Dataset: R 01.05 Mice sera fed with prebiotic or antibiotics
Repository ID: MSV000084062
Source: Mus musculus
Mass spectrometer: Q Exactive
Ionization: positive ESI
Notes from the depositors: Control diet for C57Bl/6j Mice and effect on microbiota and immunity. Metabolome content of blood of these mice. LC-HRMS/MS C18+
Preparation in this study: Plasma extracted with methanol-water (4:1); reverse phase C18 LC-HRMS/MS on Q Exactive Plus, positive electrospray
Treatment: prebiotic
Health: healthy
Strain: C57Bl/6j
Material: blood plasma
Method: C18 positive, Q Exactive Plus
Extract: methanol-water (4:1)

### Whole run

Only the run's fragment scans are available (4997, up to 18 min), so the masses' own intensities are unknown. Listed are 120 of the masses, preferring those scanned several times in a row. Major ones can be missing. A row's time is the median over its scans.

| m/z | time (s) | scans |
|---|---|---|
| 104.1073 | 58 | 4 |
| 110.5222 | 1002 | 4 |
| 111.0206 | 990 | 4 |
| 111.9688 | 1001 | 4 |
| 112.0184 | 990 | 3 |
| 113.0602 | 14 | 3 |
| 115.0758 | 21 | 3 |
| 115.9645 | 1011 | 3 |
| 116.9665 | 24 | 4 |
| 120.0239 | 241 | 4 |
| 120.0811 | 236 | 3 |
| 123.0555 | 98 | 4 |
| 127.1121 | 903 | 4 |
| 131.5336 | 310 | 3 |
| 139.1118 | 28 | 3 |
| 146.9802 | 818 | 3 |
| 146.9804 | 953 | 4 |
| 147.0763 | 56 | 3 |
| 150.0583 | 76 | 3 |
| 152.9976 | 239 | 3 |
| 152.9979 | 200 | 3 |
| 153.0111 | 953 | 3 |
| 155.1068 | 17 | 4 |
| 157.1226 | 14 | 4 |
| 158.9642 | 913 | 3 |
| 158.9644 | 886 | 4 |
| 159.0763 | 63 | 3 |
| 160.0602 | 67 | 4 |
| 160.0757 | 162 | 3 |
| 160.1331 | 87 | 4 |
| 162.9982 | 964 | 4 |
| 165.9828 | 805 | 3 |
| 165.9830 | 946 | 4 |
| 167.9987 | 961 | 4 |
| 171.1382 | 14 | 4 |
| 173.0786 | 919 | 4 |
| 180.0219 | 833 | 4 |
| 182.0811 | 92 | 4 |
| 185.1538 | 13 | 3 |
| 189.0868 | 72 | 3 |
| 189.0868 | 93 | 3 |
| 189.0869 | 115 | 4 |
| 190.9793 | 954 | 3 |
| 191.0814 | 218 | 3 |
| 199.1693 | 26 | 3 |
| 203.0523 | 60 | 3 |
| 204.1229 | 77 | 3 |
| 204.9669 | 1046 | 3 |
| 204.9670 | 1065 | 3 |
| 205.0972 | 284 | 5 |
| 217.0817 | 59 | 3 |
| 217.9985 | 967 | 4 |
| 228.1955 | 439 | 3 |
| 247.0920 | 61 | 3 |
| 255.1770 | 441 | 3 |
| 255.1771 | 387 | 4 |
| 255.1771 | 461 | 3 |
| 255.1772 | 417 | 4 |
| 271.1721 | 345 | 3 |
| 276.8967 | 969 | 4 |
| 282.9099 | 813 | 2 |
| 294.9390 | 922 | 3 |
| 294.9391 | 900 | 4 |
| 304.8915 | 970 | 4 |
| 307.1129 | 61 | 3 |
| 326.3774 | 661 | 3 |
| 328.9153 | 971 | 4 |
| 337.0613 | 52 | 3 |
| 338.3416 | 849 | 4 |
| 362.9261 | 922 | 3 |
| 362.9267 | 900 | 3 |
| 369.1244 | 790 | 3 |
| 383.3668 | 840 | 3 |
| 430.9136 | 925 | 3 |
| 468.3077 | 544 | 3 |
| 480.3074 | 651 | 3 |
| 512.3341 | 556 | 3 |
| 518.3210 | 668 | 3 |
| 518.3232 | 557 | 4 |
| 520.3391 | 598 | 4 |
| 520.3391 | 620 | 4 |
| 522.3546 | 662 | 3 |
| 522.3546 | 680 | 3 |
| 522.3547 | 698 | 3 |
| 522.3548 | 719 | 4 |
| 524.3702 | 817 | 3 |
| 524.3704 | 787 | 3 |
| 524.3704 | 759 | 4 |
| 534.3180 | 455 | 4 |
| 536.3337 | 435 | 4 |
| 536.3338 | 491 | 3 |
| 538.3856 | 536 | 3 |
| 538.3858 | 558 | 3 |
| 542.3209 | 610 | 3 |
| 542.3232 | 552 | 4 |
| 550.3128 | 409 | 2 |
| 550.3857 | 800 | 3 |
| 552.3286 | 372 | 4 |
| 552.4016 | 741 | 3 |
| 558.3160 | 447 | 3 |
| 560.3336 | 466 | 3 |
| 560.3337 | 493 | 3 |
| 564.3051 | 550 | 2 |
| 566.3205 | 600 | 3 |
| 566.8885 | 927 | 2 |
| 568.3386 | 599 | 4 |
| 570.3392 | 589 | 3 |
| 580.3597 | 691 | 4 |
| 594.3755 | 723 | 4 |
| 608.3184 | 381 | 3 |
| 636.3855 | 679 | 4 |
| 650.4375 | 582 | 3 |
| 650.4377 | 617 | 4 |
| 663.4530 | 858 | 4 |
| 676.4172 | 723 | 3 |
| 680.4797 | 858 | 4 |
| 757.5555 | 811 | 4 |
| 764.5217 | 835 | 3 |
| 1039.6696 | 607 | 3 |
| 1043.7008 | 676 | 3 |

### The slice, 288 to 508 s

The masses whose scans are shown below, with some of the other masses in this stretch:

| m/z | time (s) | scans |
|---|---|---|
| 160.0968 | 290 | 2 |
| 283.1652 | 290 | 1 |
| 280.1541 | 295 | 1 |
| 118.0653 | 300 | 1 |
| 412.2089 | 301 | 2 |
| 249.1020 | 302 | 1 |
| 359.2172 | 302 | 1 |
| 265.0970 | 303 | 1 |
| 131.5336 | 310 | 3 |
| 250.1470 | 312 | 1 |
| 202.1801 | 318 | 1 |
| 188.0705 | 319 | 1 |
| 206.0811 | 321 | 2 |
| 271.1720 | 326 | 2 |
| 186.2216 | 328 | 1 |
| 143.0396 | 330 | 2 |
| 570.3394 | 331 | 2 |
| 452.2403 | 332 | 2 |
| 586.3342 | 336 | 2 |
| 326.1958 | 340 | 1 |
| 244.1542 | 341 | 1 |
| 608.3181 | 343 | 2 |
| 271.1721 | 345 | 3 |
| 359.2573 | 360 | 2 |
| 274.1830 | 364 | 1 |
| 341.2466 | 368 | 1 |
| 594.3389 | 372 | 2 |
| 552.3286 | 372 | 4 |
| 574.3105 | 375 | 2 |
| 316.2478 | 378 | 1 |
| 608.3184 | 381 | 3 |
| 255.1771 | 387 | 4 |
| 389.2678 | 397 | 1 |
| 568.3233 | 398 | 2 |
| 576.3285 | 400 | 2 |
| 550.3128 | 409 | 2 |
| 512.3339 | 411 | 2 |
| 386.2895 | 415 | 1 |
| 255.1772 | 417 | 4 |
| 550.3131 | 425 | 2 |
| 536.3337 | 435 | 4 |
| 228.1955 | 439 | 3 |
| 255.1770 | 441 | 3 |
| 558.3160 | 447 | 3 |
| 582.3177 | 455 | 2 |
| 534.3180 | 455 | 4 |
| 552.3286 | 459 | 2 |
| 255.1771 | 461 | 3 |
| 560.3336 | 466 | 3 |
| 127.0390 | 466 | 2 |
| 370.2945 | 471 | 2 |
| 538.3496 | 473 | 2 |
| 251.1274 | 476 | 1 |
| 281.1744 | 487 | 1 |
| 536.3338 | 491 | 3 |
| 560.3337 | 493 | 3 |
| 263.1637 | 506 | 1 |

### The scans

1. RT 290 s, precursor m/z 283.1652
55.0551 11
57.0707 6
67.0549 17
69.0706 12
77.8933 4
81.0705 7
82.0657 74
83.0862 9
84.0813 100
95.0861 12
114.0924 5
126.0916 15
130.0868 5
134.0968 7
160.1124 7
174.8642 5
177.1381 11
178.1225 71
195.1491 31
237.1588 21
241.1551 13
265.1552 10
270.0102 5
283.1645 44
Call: Ion formula C14H23N2O4+; adduct and structure open. (p = 0.98).
Assigned peaks: 55.0551 C4H7+; 57.0707 C4H9+; 67.0549 C5H7+; 69.0706 C5H9+; 81.0705 C6H9+; 82.0657 C5H8N+; 83.0862 C6H11+; 84.0813 C5H10N+; 95.0861 C7H11+; 114.0924 C6H12NO+; 126.0916 C7H12NO+; 130.0868 C6H12NO2+; 134.0968 C9H12N+; 160.1124 C11H14N+; 178.1225 C11H16NO+; 195.1491 C11H19N2O+; 241.1551 C12H21N2O3+; 265.1552 C14H21N2O3+; 283.1645 precursor
Possible structures for C14H22N2O4 [M+H]+ (probability): C#CCCCC(=O)NCCCCC(NC(C)=O)C(=O)O (in silico) 0.07; CC(=O)NC(CCCCN1CCC=C(C=O)C1)C(=O)O 0.04; none of these 0.89

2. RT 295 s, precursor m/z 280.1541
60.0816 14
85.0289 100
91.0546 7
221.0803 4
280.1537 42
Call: Putatively Phenylacetyl-carnitine (C15H22NO4, [M]+): C[N+](C)(C)CC(CC(=O)O)OC(=O)Cc1ccccc1.
Assigned peaks: 60.0816 C3H10N+ protonated trimethylamine; 85.0289 C4H5O2+ acylcarnitine marker; 91.0546 C7H7+ benzyl/tropylium; 280.1537 precursor

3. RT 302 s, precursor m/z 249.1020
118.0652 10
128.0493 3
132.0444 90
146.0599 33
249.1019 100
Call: Ion C16H13N2O+, likely [M+H]+ of C16H12N2O; structure open. (p = 0.94).
Assigned peaks: 118.0652 C8H8N+; 132.0444 C8H6NO+; 146.0599 C9H8NO+; 249.1019 precursor
Possible structures for C16H12N2O [M+H]+ (probability): 2-(1H-indol-3-yl)-1,2-dihydroindol-3-one, O=C1c2ccccc2NC1c1c[nH]c2ccccc12 0.33; 3-(1H-indol-3-yl)-1,3-dihydroindol-2-one, OC1=Nc2ccccc2C1c1c[nH]c2ccccc12 (in silico) 0.04; 2-(1H-indol-3-ylmethylideneamino)benzaldehyde, O=Cc1ccccc1N=Cc1c[nH]c2ccccc12 0.04; none of these 0.59

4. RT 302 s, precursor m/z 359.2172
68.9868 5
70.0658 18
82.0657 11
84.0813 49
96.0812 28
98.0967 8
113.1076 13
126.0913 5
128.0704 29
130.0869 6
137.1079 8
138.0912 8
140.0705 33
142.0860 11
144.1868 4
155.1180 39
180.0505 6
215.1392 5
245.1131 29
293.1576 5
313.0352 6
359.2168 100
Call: Ion C17H31N2O6+, likely [M+H]+ of C17H30N2O6; structure open. (p = 0.92). Class: Carboxylic acids and derivatives.
Assigned peaks: 70.0658 C4H8N+; 82.0657 C5H8N+; 84.0813 C5H10N+; 96.0812 C6H10N+; 98.0967 C6H12N+; 113.1076 C6H13N2+; 126.0913 C7H12NO+; 128.0704 C6H10NO2+; 130.0869 C6H12NO2+; 137.1079 C8H13N2+; 138.0912 C8H12NO+; 140.0705 C7H10NO2+; 142.0860 C7H12NO2+; 155.1180 C8H15N2O+; 180.0505 C5H10NO6+; 215.1392 C10H19N2O3+; 245.1131 C10H17N2O5+; 359.2168 precursor

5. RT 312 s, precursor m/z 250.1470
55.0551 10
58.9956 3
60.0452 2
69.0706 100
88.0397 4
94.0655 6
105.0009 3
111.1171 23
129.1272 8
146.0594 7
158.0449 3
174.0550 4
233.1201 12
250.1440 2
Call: Ion formula C11H24NO3S+; adduct and structure open. (p = 1.00). Class: Carboxylic acids and derivatives.
Assigned peaks: 55.0551 C4H7+; 69.0706 C5H9+; 88.0397 C3H6NO2+; 94.0655 C6H8N+; 111.1171 C8H15+; 129.1272 C8H17O+

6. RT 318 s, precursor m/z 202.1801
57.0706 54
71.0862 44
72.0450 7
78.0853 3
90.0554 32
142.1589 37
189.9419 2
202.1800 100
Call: Ion C11H24NO2+, likely [M+H]+ of C11H23NO2; structure open. (p = 0.99). Class: Carboxylic acids and derivatives.
Assigned peaks: 57.0706 C4H9+; 71.0862 C5H11+; 72.0450 C3H6NO+; 90.0554 C3H8NO2+; 142.1589 C9H20N+; 202.1800 precursor

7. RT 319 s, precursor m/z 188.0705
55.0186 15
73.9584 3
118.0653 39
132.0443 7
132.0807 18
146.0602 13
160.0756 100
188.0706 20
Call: Ion formula C11H10NO2+; adduct and structure open. (p = 1.00).
Assigned peaks: 55.0186 C3H3O+; 118.0653 C8H8N+; 132.0443 C8H6NO+; 132.0807 C9H10N+; 146.0602 C9H8NO+; 160.0756 C10H10NO+; 188.0706 precursor

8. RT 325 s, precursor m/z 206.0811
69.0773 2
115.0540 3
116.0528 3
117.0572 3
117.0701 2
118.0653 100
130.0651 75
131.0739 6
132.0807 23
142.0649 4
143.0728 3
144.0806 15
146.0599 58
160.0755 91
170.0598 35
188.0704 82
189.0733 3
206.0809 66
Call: Putatively Indolelactic acid (C11H11NO3, [M+H]+): c1ccc2c(CC(O)C(=O)O)c[nH]c2c1. Class: Organoheterocyclic compounds > Indoles and derivatives.
Assigned peaks: 115.0540 C9H7+; 117.0701 C9H9+; 118.0653 C8H8N+ from *c1c[nH]c2ccccc12; 130.0651 C9H8N+ indolylmethyl (quinolinium); 132.0807 C9H10N+ from *Cc1c[nH]c2ccccc12; 142.0649 C10H8N+; 144.0806 C10H10N+; 146.0599 C9H8NO+; 160.0755 C10H10NO+; 170.0598 C11H8NO+; 188.0704 C11H10NO2+; 206.0809 precursor

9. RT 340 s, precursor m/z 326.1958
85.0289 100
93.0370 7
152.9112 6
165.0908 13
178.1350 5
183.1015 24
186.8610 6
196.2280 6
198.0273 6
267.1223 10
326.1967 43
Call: Ion formula C17H28NO5+; adduct and structure open. (p = 0.99).
Assigned peaks: 85.0289 C4H5O2+; 165.0908 C10H13O2+; 183.1015 C10H15O3+; 267.1223 C14H19O5+; 326.1967 precursor

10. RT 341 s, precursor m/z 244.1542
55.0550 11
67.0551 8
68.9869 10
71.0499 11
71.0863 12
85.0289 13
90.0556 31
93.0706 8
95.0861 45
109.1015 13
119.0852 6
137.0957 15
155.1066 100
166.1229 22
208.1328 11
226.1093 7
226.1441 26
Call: Ion formula C12H22NO4+; adduct and structure open. (p = 1.00).
Assigned peaks: 55.0550 C4H7+; 67.0551 C5H7+; 71.0499 C4H7O+; 71.0863 C5H11+; 85.0289 C4H5O2+; 90.0556 C3H8NO2+; 93.0706 C7H9+; 95.0861 C7H11+; 109.1015 C8H13+; 119.0852 C9H11+; 137.0957 C9H13O+; 155.1066 C9H15O2+; 166.1229 C10H16NO+; 226.1441 C12H20NO3+

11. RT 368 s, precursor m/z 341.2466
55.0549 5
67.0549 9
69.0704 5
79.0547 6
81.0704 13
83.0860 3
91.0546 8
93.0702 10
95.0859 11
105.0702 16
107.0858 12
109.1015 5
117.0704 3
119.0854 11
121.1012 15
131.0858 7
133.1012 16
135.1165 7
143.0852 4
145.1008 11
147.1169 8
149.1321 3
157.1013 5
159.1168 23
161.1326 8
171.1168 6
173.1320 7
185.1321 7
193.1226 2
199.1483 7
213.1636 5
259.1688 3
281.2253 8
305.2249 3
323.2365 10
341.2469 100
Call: Ion formula C23H33O2+; adduct and structure open. (p = 1.00). Class: Steroids and steroid derivatives.
Assigned peaks: 55.0549 C4H7+; 67.0549 C5H7+; 69.0704 C5H9+; 79.0547 C6H7+; 81.0704 C6H9+; 83.0860 C6H11+; 91.0546 C7H7+; 93.0702 C7H9+; 95.0859 C7H11+; 105.0702 C8H9+; 107.0858 C8H11+; 109.1015 C8H13+; 117.0704 C9H9+; 119.0854 C9H11+; 121.1012 C9H13+; 131.0858 C10H11+; 133.1012 C10H13+; 135.1165 C10H15+; 143.0852 C11H11+; 145.1008 C11H13+; 147.1169 C11H15+; 149.1321 C11H17+; 157.1013 C12H13+; 159.1168 C12H15+; 161.1326 C12H17+; 171.1168 C13H15+; 173.1320 C13H17+; 185.1321 C14H17+; 193.1226 C12H17O2+; 199.1483 C15H19+; 213.1636 C16H21+; 341.2469 precursor

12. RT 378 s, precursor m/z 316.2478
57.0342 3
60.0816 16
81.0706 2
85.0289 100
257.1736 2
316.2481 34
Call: Ion formula C17H34NO4+; adduct and structure open. (p = 1.00). Class: Fatty Acyls.
Assigned peaks: 60.0816 C3H10N+; 85.0289 C4H5O2+; 316.2481 precursor

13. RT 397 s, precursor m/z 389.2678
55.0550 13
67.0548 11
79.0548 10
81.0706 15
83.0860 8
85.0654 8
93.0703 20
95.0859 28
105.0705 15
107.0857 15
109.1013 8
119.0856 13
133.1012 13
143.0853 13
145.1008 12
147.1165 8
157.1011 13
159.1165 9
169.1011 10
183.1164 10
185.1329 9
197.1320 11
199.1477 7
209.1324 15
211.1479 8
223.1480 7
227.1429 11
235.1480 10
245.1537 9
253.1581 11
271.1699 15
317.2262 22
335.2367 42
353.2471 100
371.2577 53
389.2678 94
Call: Ion formula C24H37O4+; adduct and structure open. (p = 1.00). Class: Steroids and steroid derivatives.
Assigned peaks: 55.0550 C4H7+; 67.0548 C5H7+; 79.0548 C6H7+; 81.0706 C6H9+; 83.0860 C6H11+; 85.0654 C5H9O+; 93.0703 C7H9+; 95.0859 C7H11+; 105.0705 C8H9+; 107.0857 C8H11+; 109.1013 C8H13+; 119.0856 C9H11+; 133.1012 C10H13+; 143.0853 C11H11+; 145.1008 C11H13+; 147.1165 C11H15+; 157.1011 C12H13+; 159.1165 C12H15+; 169.1011 C13H13+; 183.1164 C14H15+; 185.1329 C14H17+; 209.1324 C16H17+; 211.1479 C16H19+; 227.1429 C16H19O+; 245.1537 C16H21O2+; 271.1699 C18H23O2+; 317.2262 C24H29+; 335.2367 C24H31O+; 353.2471 C24H33O2+; 371.2577 C24H35O3+; 389.2678 precursor

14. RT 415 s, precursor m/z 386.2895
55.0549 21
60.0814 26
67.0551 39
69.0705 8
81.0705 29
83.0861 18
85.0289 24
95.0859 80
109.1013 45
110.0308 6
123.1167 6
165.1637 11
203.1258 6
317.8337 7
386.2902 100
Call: Ion formula C21H40NO5+; adduct and structure open. (p = 1.00).
Assigned peaks: 55.0549 C4H7+; 60.0814 C3H10N+; 67.0551 C5H7+; 69.0705 C5H9+; 81.0705 C6H9+; 83.0861 C6H11+; 85.0289 C4H5O2+; 95.0859 C7H11+; 109.1013 C8H13+; 123.1167 C9H15+; 165.1637 C12H21+; 386.2902 precursor

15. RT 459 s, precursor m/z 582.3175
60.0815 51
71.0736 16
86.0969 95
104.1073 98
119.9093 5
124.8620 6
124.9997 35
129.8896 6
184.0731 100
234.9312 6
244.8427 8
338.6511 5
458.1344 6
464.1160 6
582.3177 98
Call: Ion formula C28H50NNaO8P+; adduct and structure open. (p = 0.92). Class: Glycerophospholipids. Another ion of the same compound would help confirm this.
Assigned peaks: 60.0815 C3H10N+; 86.0969 C5H12N+; 104.1073 C5H14NO+; 582.3177 precursor

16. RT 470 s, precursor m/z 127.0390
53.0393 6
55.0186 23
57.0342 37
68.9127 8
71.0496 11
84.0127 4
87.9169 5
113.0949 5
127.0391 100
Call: Tentative composition C6H7O3+. (p = 0.58).
Assigned peaks: 53.0393 C4H5+; 55.0186 C3H3O+; 57.0342 C3H5O+; 71.0496 C4H7O+; 127.0391 precursor

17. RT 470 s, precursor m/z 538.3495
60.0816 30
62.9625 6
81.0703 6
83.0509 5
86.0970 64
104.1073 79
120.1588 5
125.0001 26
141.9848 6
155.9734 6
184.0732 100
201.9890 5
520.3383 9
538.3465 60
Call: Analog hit: LPC 18:1 | [M]+ | delta +15.9949 | +O. That gives C26H53NO8P+. Most simply an extra oxygen (hydroxylated or oxidized form), position undetermined.
Assigned peaks: 60.0816 C3H10N+; 81.0703 C6H9+; 86.0970 C5H12N+; 104.1073 C5H14NO+; 125.0001 C2H6O4P+; 184.0732 C5H15NO4P+; 538.3465 precursor

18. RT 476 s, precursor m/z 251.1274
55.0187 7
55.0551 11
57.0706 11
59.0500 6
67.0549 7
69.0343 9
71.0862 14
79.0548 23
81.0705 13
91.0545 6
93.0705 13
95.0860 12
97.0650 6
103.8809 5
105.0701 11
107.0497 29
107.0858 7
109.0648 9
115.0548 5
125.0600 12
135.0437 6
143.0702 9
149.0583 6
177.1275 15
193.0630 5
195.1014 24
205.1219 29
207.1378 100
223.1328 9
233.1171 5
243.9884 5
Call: Ion formula C14H19O4+; adduct and structure open. (p = 0.99).
Assigned peaks: 55.0187 C3H3O+; 55.0551 C4H7+; 57.0706 C4H9+; 59.0500 C3H7O+; 67.0549 C5H7+; 69.0343 C4H5O+; 71.0862 C5H11+; 79.0548 C6H7+; 81.0705 C6H9+; 91.0545 C7H7+; 93.0705 C7H9+; 95.0860 C7H11+; 97.0650 C6H9O+; 105.0701 C8H9+; 107.0497 C7H7O+; 107.0858 C8H11+; 109.0648 C7H9O+; 115.0548 C9H7+; 125.0600 C7H9O2+; 135.0437 C8H7O2+; 143.0702 C7H11O3+; 177.1275 C12H17O+; 195.1014 C11H15O3+; 205.1219 C13H17O2+; 207.1378 C13H19O2+; 223.1328 C13H19O3+; 233.1171 C14H17O3+

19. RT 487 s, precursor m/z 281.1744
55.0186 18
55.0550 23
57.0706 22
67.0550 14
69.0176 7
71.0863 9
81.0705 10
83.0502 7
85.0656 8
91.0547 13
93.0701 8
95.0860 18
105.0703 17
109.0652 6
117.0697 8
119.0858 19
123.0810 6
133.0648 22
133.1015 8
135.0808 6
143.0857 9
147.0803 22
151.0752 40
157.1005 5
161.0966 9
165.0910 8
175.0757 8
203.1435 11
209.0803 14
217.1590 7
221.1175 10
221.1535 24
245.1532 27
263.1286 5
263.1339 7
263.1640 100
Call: Ion formula C16H25O4+; adduct and structure open. (p = 1.00).
Assigned peaks: 55.0186 C3H3O+; 55.0550 C4H7+; 57.0706 C4H9+; 67.0550 C5H7+; 71.0863 C5H11+; 81.0705 C6H9+; 83.0502 C5H7O+; 85.0656 C5H9O+; 91.0547 C7H7+; 93.0701 C7H9+; 95.0860 C7H11+; 105.0703 C8H9+; 109.0652 C7H9O+; 117.0697 C9H9+; 119.0858 C9H11+; 123.0810 C8H11O+; 133.0648 C9H9O+; 133.1015 C10H13+; 135.0808 C9H11O+; 143.0857 C11H11+; 147.0803 C10H11O+; 151.0752 C9H11O2+; 161.0966 C11H13O+; 165.0910 C10H13O2+; 203.1435 C14H19O+; 217.1590 C15H21O+; 221.1175 C13H17O3+; 221.1535 C14H21O2+; 263.1640 C16H23O3+

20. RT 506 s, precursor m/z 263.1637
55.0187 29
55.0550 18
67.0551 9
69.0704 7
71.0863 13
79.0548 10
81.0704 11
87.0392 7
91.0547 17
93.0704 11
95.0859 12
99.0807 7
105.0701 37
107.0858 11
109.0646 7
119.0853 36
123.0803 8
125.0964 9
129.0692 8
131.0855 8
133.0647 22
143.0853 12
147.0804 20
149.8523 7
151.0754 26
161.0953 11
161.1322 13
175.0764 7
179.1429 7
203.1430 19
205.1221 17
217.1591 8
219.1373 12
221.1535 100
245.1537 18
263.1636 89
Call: Ion formula C16H23O3+; adduct and structure open. (p = 1.00).
Assigned peaks: 55.0187 C3H3O+; 55.0550 C4H7+; 67.0551 C5H7+; 69.0704 C5H9+; 71.0863 C5H11+; 79.0548 C6H7+; 81.0704 C6H9+; 91.0547 C7H7+; 93.0704 C7H9+; 95.0859 C7H11+; 99.0807 C6H11O+; 105.0701 C8H9+; 107.0858 C8H11+; 109.0646 C7H9O+; 119.0853 C9H11+; 123.0803 C8H11O+; 125.0964 C8H13O+; 131.0855 C10H11+; 133.0647 C9H9O+; 143.0853 C11H11+; 147.0804 C10H11O+; 151.0754 C9H11O2+; 161.1322 C12H17+; 175.0764 C11H11O2+; 179.1429 C12H19O+; 203.1430 C14H19O+; 205.1221 C13H17O2+; 217.1591 C15H21O+; 221.1535 C14H21O2+; 245.1537 C16H21O2+; 263.1636 precursor

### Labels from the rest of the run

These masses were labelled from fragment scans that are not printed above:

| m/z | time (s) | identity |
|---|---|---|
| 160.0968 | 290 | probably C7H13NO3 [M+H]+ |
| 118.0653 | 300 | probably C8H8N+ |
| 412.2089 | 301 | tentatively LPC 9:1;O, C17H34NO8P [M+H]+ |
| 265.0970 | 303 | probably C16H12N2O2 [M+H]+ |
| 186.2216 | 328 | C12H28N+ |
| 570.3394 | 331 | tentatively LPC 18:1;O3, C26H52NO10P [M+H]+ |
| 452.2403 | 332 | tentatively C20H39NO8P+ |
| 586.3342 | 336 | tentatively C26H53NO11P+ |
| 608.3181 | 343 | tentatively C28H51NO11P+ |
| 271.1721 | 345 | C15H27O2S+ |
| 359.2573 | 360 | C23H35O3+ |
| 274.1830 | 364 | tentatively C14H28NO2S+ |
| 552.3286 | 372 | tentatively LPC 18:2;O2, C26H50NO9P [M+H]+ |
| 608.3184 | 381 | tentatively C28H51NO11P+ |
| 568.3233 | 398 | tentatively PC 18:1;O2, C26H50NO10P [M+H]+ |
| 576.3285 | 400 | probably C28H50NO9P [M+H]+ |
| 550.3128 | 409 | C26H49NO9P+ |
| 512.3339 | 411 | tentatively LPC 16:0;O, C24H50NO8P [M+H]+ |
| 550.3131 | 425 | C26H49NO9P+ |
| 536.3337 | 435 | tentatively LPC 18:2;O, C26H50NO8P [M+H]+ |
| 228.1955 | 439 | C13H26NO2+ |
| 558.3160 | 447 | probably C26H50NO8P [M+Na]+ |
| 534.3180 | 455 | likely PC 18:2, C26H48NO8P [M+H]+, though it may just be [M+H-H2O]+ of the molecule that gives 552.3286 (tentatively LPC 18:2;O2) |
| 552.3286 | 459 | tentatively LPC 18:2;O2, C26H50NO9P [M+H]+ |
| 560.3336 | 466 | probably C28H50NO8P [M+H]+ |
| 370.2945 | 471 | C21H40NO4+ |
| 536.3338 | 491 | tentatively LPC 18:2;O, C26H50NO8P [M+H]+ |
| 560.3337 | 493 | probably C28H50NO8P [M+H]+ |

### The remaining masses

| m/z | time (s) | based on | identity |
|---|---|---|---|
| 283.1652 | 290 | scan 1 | C14H23N2O4+ |
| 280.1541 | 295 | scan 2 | putatively Phenylacetyl-carnitine, C15H22NO4 [M]+ |
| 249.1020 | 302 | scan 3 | probably C16H12N2O [M+H]+ |
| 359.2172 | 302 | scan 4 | probably C17H30N2O6 [M+H]+ |
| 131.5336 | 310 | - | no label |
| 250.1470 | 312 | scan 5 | C11H24NO3S+ |
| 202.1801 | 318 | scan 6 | probably C11H23NO2 [M+H]+ |
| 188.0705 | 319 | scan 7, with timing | probably [M+H-H2O]+ of the molecule that gives 206.0811 (putatively Indolelactic acid) |
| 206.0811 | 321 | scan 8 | putatively Indolelactic acid, C11H11NO3 [M+H]+ |
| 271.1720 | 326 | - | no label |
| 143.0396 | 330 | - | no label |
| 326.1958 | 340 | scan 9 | C17H28NO5+ |
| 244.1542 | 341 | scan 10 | C12H22NO4+ |
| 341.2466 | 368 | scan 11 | C23H33O2+ |
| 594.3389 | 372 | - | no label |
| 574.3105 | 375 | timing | probably [M+Na]+ of the molecule that gives 552.3286 (tentatively LPC 18:2;O2) |
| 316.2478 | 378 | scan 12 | C17H34NO4+ |
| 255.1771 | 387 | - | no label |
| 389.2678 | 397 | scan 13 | C24H37O4+ |
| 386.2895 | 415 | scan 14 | C21H40NO5+ |
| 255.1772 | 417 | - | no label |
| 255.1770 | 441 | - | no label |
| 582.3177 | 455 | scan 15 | probably C28H50NNaO8P+ |
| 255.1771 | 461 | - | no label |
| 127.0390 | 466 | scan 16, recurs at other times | tentatively C6H7O3+ (perhaps background, or a peak's tail) |
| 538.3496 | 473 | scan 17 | C26H53NO8P+ |
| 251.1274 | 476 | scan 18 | C14H19O4+ |
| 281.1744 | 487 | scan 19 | C16H25O4+ |
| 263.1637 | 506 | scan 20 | C16H23O3+ |

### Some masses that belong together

- At 321 s, 2 masses probably come from one molecule, putatively Indolelactic acid (C11H11NO3): 206.0811 [M+H]+ and 188.0705 [M+H-H2O]+.
- At 372 s, 2 masses probably come from one molecule, tentatively LPC 18:2;O2 (C26H50NO9P): 552.3286 [M+H]+ and 574.3105 [M+Na]+.